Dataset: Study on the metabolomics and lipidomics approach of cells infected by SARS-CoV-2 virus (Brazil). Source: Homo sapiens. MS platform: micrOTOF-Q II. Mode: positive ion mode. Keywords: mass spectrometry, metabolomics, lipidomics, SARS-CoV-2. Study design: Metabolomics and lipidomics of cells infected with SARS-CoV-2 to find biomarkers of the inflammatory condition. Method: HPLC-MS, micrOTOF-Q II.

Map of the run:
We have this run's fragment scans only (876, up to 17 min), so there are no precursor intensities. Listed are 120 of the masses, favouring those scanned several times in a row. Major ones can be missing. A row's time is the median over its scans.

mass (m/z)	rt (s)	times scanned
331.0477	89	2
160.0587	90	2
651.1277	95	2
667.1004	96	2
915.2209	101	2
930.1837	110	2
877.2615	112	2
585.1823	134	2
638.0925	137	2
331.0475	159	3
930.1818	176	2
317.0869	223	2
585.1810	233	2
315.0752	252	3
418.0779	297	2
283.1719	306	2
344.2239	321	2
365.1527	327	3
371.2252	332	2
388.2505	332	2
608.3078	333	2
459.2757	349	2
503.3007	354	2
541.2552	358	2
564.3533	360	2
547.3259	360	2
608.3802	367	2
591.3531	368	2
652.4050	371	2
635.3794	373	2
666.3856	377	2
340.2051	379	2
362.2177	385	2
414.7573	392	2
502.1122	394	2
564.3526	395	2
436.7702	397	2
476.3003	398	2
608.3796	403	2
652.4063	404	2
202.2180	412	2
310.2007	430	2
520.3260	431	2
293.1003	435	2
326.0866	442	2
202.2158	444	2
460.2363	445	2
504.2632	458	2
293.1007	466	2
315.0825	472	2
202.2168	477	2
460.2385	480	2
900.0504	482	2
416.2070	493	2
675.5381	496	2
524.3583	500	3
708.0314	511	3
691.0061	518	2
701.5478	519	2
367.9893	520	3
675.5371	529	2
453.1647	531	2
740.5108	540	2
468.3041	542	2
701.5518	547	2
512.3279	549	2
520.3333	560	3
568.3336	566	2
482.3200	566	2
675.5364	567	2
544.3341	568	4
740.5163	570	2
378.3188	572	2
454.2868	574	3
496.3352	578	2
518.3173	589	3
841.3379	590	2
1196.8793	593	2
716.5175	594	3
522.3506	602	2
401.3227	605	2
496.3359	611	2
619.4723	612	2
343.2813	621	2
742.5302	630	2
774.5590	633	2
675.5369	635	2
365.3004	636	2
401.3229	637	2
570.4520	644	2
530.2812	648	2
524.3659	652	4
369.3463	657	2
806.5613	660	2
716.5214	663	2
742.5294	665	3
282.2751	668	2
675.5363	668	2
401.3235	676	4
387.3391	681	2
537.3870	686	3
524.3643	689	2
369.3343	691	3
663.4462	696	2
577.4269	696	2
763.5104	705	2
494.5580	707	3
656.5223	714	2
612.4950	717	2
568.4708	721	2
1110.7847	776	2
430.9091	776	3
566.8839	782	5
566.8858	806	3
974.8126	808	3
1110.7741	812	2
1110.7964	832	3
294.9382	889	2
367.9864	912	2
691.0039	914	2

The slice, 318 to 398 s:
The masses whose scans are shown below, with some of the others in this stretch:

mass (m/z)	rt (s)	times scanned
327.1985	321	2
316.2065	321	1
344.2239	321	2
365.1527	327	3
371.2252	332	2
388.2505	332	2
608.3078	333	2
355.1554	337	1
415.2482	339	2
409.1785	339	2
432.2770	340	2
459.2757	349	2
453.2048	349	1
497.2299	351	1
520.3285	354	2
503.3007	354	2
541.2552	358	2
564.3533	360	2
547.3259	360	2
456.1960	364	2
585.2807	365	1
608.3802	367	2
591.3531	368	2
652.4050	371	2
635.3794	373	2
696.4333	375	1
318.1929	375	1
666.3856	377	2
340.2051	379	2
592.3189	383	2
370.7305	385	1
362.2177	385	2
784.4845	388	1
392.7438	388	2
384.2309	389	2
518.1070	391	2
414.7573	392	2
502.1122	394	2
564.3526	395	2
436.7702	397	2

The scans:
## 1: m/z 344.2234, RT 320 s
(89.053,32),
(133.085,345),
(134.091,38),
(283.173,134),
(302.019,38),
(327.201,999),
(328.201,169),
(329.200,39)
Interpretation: Likely heptaethylene glycol, OCCOCCOCCOCCOCCOCCOCCO (C14H30O8, [M+NH4]+). Class: Organooxygen compounds. This scan alone may not settle the call.
Fragment ions: m/z 133.085 C6H13O3+ (piece *CCOCCOCCO) | m/z 283.173 C12H27O7+ (piece *OCCOCCOCCOCCOCCOCCO) | m/z 327.201 C14H31O8+ (NH3 lost)
Chance of each structure for C14H30O8 [M+NH4]+: heptaethylene glycol, OCCOCCOCCOCCOCCOCCOCCO, p=0.89 | other, p=0.11

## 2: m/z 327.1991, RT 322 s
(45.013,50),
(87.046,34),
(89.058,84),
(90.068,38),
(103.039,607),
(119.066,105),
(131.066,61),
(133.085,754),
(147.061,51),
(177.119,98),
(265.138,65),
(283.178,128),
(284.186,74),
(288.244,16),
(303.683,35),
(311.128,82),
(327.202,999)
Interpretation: Comes out with scan 1, and together they fit one molecule, C14H30O8, as [M+NH4]+ there and [M+H]+ here. [M+H]+ of C14H30O8; best candidate, uncertain: heptaethylene glycol, OCCOCCOCCOCCOCCOCCOCCO. Class: Organooxygen compounds.
Fragment ions: m/z 89.058 C4H9O2+ | m/z 103.039 C4H7O3+ | m/z 133.085 C6H13O3+ | m/z 327.202 C14H31O8+ precursor
Chance of each structure for C14H30O8 [M+H]+: heptaethylene glycol, OCCOCCOCCOCCOCCOCCOCCO, p=0.62 | COCCOCOCCOCCOCCOCOCCOC, p=0.05 | CCOC(O)COCCOCCOCCOCCOCCO, p=0.04 | other, p=0.29

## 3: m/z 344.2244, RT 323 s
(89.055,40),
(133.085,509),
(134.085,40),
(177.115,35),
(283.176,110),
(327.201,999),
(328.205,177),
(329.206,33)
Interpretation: C14H30O8, seen as [M+NH4]+; assigned to heptaethylene glycol, OCCOCCOCCOCCOCCOCCOCCO. Class: Organooxygen compounds.
Fragment ions: m/z 133.085 C6H13O3+ (piece *CCOCCOCCO) | m/z 283.176 C12H27O7+ (piece *OCCOCCOCCOCCOCCOCCO) | m/z 327.201 C14H31O8+ (NH3 lost)
Chance of each structure for C14H30O8 [M+NH4]+: heptaethylene glycol, OCCOCCOCCOCCOCCOCCOCCO, p=0.97 | other, p=0.03

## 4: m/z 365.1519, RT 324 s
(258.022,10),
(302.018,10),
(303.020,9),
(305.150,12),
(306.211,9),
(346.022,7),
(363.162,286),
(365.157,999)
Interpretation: Ion formula probably C14H30KO8+. Another ion of the same compound would help confirm this.

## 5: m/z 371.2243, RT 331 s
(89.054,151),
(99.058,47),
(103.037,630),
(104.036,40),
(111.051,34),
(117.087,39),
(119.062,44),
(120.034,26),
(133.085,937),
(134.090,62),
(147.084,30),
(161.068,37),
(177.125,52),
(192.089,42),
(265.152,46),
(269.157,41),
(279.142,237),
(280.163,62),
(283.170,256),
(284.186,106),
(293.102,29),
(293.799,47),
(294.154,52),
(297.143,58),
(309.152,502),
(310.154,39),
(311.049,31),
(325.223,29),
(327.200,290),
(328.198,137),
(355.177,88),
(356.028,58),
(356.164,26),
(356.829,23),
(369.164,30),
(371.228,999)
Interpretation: Ion formula probably C16H35O9+.
Fragment ions: m/z 133.085 C6H13O3+ | m/z 269.157 C11H25O7+ | m/z 309.152 C13H25O8+ | m/z 327.200 C14H31O8+ (C2H4O lost) | m/z 371.228 C16H35O9+ precursor

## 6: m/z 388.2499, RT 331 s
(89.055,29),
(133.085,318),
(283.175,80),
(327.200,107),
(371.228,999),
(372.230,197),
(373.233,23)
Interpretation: Likely Octaethylene glycol, OCCOCCOCCOCCOCCOCCOCCOCCO (C16H34O9, [M+NH4]+).
Fragment ions: m/z 133.085 C6H13O3+ (piece *CCOCCOCCO) | m/z 283.175 C12H27O7+ (piece *OCCOCCOCCOCCOCCOCCO) | m/z 327.200 C14H31O8+ (piece *OCCOCCOCCOCCOCCOCCOCCO) | m/z 371.228 C16H35O9+ (NH3 lost)
Chance of each structure for C16H34O9 [M+NH4]+: Octaethylene glycol, OCCOCCOCCOCCOCCOCCOCCOCCO, p=0.88 | other, p=0.12

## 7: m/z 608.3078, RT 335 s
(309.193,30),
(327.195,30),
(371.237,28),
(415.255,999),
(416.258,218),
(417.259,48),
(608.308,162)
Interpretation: Composition C24H50NO16+; not identified further.

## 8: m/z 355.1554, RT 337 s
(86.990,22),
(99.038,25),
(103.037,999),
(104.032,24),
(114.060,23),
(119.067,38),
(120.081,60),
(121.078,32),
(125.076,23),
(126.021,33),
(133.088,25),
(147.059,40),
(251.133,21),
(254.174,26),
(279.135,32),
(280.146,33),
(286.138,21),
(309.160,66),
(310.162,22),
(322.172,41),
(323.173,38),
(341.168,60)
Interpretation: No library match. Formula: undetermined. Low-mass fragments fit 120.081 C8H10N+, 103.037 C4H7O3+.

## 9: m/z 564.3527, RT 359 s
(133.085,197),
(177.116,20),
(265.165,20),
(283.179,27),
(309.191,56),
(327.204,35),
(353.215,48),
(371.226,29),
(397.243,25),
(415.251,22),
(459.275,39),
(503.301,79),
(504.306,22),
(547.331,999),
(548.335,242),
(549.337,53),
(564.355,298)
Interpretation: Likely dodecaethylene glycol, OCCOCCOCCOCCOCCOCCOCCOCCOCCOCCOCCOCCO (C24H50O13, [M+NH4]+). Class: Organooxygen compounds.
Fragment ions: m/z 133.085 C6H13O3+ (piece *CCOCCOCCO) | m/z 309.191 C14H29O7+ (piece *CCOCCOCCOCCOCCOCCOCCO) | m/z 503.301 C22H47O12+ (piece *OCCOCCOCCOCCOCCOCCOCCOCCOCCOCCOCCO) | m/z 547.331 C24H51O13+ (NH3 lost) | m/z 564.355 C24H54NO13+ precursor
Chance of each structure for C24H50O13 [M+NH4]+: dodecaethylene glycol, OCCOCCOCCOCCOCCOCCOCCOCCOCCOCCOCCOCCO, p=0.81 | other, p=0.19

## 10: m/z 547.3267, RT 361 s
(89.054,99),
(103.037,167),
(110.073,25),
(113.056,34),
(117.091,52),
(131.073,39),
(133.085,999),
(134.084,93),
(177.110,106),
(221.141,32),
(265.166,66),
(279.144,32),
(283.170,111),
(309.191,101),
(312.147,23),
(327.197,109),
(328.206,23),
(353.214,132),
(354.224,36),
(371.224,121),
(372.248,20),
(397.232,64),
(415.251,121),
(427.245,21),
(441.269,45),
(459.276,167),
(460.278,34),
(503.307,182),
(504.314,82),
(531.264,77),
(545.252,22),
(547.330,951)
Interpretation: Comes out with scan 9, and the two masses fit one molecule, C24H50O13, as [M+NH4]+ there and [M+H]+ here. The ion is then C24H51O13+.
Fragment ions: m/z 117.091 C6H13O2+ | m/z 133.085 C6H13O3+ | m/z 177.110 C8H17O4+ | m/z 283.170 C19H23O2+ | m/z 309.191 C14H29O7+ | m/z 353.214 C16H33O8+ | m/z 371.224 C16H35O9+ | m/z 415.251 C18H39O10+ | m/z 441.269 C20H41O10+ | m/z 459.276 C20H43O11+ (C4H8O2 lost) | m/z 503.307 C22H47O12+ (C2H4O lost) | m/z 547.330 C24H51O13+ precursor

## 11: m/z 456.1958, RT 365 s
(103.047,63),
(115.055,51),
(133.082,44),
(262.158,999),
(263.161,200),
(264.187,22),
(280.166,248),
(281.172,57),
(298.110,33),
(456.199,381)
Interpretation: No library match. Formula: undetermined. Neutral losses: C6H8O6 to 280.166. Low-mass fragments fit 115.055 C9H7+.

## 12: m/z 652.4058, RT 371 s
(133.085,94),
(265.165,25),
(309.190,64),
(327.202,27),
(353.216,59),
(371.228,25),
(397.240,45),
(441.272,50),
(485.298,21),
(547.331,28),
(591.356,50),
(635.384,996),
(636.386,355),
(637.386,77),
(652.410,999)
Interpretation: Likely HO-PEG14-OH, OCCOCCOCCOCCOCCOCCOCCOCCOCCOCCOCCOCCOCCOCCO (C28H58O15, [M+NH4]+). Class: Organooxygen compounds.
Fragment ions: m/z 133.085 C6H13O3+ (piece *CCOCCOCCO) | m/z 309.190 C14H29O7+ (piece *CCOCCOCCOCCOCCOCCOCCO) | m/z 353.216 C16H33O8+ (piece *CCOCCOCCOCCOCCOCCOCCOCCO) | m/z 591.356 C26H55O14+ (piece *OCCOCCOCCOCCOCCOCCOCCOCCOCCOCCOCCOCCOCCO) | m/z 635.384 C28H59O15+ (NH3 lost) | m/z 652.410 C28H62NO15+ precursor
Chance of each structure for C28H58O15 [M+NH4]+: HO-PEG14-OH, OCCOCCOCCOCCOCCOCCOCCOCCOCCOCCOCCOCCOCCOCCO, p=0.78 | other, p=0.22

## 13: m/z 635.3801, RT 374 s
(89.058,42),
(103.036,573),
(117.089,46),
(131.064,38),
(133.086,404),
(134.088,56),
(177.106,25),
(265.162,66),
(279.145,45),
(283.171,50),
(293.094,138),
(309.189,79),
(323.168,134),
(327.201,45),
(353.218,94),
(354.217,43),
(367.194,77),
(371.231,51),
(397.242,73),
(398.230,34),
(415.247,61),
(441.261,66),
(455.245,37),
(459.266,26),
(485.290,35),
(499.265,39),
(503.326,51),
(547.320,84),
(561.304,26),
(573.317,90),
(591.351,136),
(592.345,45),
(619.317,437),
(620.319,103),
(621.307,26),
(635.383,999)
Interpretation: Appears at about the same time as scan 12, and together they fit one molecule, C28H58O15, as [M+NH4]+ there and [M+H]+ here. The ion is then C28H59O15+.

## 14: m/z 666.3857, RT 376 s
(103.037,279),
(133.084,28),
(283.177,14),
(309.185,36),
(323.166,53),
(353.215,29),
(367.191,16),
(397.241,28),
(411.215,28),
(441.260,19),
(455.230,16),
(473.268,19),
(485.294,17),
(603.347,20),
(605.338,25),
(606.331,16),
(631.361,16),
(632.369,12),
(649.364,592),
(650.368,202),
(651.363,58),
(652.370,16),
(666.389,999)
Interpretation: Ion formula probably C28H60NO16+.
Fragment ions: m/z 133.084 C6H13O3+ | m/z 309.185 C21H25O2+ | m/z 323.166 C14H27O8+ | m/z 353.215 C16H33O8+ | m/z 397.241 C18H37O9+ | m/z 605.338 C26H53O15+ (C2H7NO lost) | m/z 649.364 C28H57O16+ (NH3 lost) | m/z 666.389 C28H60NO16+ precursor

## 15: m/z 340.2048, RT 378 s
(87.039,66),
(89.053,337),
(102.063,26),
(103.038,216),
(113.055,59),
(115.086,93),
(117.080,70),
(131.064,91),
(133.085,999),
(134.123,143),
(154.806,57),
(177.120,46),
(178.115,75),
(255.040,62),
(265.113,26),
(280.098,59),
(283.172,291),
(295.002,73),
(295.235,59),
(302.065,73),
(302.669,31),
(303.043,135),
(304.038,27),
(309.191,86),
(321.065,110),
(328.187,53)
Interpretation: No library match. Formula: undetermined. Low-mass fragments fit 115.086 C5H11N2O+, 103.038 C4H7O3+.

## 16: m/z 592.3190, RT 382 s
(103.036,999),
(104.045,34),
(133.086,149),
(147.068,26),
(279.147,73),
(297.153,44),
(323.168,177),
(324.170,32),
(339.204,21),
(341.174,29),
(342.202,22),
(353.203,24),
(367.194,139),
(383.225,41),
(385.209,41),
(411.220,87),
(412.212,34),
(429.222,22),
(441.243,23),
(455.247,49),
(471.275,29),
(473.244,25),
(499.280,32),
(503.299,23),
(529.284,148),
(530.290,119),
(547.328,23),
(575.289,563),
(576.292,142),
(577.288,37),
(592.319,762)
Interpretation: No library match. Ranked ion formulas (unconfirmed): C30H46N3O9+ 0.33.

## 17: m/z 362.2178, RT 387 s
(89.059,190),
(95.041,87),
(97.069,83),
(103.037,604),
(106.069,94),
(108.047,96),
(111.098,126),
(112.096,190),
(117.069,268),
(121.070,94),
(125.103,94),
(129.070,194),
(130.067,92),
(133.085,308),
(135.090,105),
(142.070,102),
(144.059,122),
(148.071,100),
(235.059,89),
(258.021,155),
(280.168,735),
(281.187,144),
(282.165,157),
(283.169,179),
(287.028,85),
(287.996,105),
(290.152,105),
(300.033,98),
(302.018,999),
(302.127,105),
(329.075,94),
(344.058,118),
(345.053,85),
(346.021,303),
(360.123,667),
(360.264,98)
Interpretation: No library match. Formula: undetermined. Low-mass fragments fit 129.070 C10H9+, 103.037 C4H7O3+, 89.059 C4H9O2+. Often a marker: 89.059 (polyethylene glycol unit); isomers are possible.

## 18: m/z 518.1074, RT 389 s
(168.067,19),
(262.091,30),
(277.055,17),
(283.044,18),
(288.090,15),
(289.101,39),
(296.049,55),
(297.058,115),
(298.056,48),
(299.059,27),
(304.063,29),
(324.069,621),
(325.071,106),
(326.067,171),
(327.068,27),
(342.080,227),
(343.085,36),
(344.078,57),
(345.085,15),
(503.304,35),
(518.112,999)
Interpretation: Tentatively 1-hydroxymidazolam beta-glucuronide, O=C(O)C1OC(OCc2ncc3n2-c2ccc(Cl)cc2C(c2ccccc2F)=NC3)C(O)C(O)C1O or a related isomer (C24H21ClFN3O7, [M+H]+). Class: Benzodiazepines.
Fragment ions: m/z 262.091 C10H16NO7+ | m/z 297.058 C17H11ClFN2+ | m/z 298.056 C12H13ClN3O4+ | m/z 324.069 C18H12ClFN3+ | m/z 342.080 C18H14ClFN3O+ | m/z 518.112 C24H22ClFN3O7+ precursor

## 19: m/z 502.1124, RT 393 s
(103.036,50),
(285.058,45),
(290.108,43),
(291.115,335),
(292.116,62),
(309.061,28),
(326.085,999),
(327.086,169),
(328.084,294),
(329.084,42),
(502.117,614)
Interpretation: [M+H]+ of C24H21ClFN3O6; best candidate, uncertain: Cc1n2c(c[n+]1C1OC(C(=O)[O-])C(O)C(O)C1O)CN=C(c1ccccc1F)c1cc(Cl)ccc1-2. Class: Benzodiazepines.
Fragment ions: m/z 285.058 C16H11ClFN2+ | m/z 502.117 C24H22ClFN3O6+ precursor
Chance of each structure for C24H21ClFN3O6 [M+H]+: Cc1n2c(c[n+]1C1OC(C(=O)[O-])C(O)C(O)C1O)CN=C(c1ccccc1F)c1cc(Cl)ccc1-2, p=0.68 | other, p=0.32

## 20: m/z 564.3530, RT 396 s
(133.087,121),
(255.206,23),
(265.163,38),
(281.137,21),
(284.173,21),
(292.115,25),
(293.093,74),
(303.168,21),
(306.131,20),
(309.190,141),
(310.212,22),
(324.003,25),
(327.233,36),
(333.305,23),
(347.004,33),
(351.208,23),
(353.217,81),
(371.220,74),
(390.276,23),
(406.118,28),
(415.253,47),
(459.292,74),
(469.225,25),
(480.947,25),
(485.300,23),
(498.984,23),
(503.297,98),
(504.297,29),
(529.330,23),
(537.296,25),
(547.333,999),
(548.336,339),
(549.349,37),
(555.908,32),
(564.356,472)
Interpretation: Likely dodecaethylene glycol, OCCOCCOCCOCCOCCOCCOCCOCCOCCOCCOCCOCCO (C24H50O13, [M+NH4]+). This scan alone may not settle the call.
Fragment ions: m/z 309.190 C14H29O7+ (piece *CCOCCOCCOCCOCCOCCOCCO) | m/z 415.253 C18H39O10+ (piece *OCCOCCOCCOCCOCCOCCOCCOCCOCCO) | m/z 547.333 C24H51O13+ (NH3 lost) | m/z 564.356 C24H54NO13+ precursor
Chance of each structure for C24H50O13 [M+NH4]+: dodecaethylene glycol, OCCOCCOCCOCCOCCOCCOCCOCCOCCOCCOCCOCCO, p=0.75 | other, p=0.25

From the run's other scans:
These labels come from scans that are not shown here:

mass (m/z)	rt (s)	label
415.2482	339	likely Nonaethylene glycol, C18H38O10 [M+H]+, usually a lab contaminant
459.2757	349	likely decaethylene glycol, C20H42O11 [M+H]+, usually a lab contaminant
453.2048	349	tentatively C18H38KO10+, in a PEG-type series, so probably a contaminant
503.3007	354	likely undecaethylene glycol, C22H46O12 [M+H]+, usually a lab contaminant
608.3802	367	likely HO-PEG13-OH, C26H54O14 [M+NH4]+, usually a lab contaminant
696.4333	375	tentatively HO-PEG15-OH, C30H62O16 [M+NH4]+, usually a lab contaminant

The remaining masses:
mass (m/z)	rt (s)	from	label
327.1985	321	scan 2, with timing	probably [M+H]+ of the molecule that gives 344.2239 (likely heptaethylene glycol), usually a lab contaminant
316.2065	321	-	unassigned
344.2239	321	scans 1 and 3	likely heptaethylene glycol, C14H30O8 [M+NH4]+, usually a lab contaminant
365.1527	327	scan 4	tentatively C14H30KO8+, in a PEG-type series, so probably a contaminant
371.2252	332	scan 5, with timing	probably [M+H]+ of the molecule that gives 388.2505 (likely Octaethylene glycol), usually a lab contaminant
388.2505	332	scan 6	likely Octaethylene glycol, C16H34O9 [M+NH4]+, usually a lab contaminant
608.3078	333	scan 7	C24H50NO16+
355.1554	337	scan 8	unassigned
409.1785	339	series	likely an ethoxylated polymer, in a series with steps of C2H4O
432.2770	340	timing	probably [M+NH4]+ of the molecule that gives 415.2482 (likely Nonaethylene glycol), usually a lab contaminant
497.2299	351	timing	probably [M+K]+ of the molecule that gives 459.2757 (likely decaethylene glycol), usually a lab contaminant
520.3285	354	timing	probably [M+NH4]+ of the molecule that gives 503.3007 (likely undecaethylene glycol), usually a lab contaminant
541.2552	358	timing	probably [M+K]+ of the molecule that gives 503.3007 (likely undecaethylene glycol), usually a lab contaminant
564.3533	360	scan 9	likely dodecaethylene glycol, C24H50O13 [M+NH4]+, usually a lab contaminant
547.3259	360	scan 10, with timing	probably [M+H]+ of the molecule that gives 564.3533 (likely dodecaethylene glycol), usually a lab contaminant
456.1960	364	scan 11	unassigned
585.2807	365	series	likely an ethoxylated polymer, in a series with steps of C2H4O
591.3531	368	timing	probably [M+H]+ of the molecule that gives 608.3802 (likely HO-PEG13-OH), usually a lab contaminant
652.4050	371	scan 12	likely HO-PEG14-OH, C28H58O15 [M+NH4]+, usually a lab contaminant
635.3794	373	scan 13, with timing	probably [M+H]+ of the molecule that gives 652.4050 (likely HO-PEG14-OH), usually a lab contaminant
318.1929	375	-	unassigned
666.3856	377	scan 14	tentatively C28H60NO16+
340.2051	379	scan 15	unassigned
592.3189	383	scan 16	unassigned
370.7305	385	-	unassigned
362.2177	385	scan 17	unassigned
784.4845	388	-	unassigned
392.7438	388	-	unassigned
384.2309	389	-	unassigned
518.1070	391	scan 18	tentatively 1-hydroxymidazolam beta-glucuronide or an isomer, C24H21ClFN3O7 [M+H]+
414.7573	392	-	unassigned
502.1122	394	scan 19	tentatively Cc1n2c(c[n+]1C1OC(C(=O)[O-])C(O)C(O)C1O)CN=C(c1ccccc1F)c1cc(Cl)ccc1-2, C24H21ClFN3O6 [M+H]+
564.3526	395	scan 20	likely dodecaethylene glycol, C24H50O13 [M+NH4]+, usually a lab contaminant
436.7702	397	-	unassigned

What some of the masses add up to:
- At 321 s, 2 masses probably come from one molecule, likely heptaethylene glycol (C14H30O8), usually a lab contaminant: 344.2239 [M+NH4]+ and 327.1985 [M+H]+.
- At 332 s, 2 masses probably come from one molecule, likely Octaethylene glycol (C16H34O9), usually a lab contaminant: 388.2505 [M+NH4]+ and 371.2252 [M+H]+.
- At 339 s, 2 masses probably come from one molecule, likely Nonaethylene glycol (C18H38O10), usually a lab contaminant: 415.2482 [M+H]+ and 432.2770 [M+NH4]+.
- At 349 s, 2 masses probably come from one molecule, likely decaethylene glycol (C20H42O11), usually a lab contaminant: 459.2757 [M+H]+ and 497.2299 [M+K]+.
- At 354 s, 3 masses probably come from one molecule, likely undecaethylene glycol (C22H46O12), usually a lab contaminant: 503.3007 [M+H]+, 520.3285 [M+NH4]+ and 541.2552 [M+K]+.
- At 360 s, 2 masses probably come from one molecule, likely dodecaethylene glycol (C24H50O13), usually a lab contaminant: 564.3533 [M+NH4]+ and 547.3259 [M+H]+.
- At 367 s, 2 masses probably come from one molecule, likely HO-PEG13-OH (C26H54O14), usually a lab contaminant: 608.3802 [M+NH4]+ and 591.3531 [M+H]+.
- At 371 s, 2 masses probably come from one molecule, likely HO-PEG14-OH (C28H58O15), usually a lab contaminant: 652.4050 [M+NH4]+ and 635.3794 [M+H]+.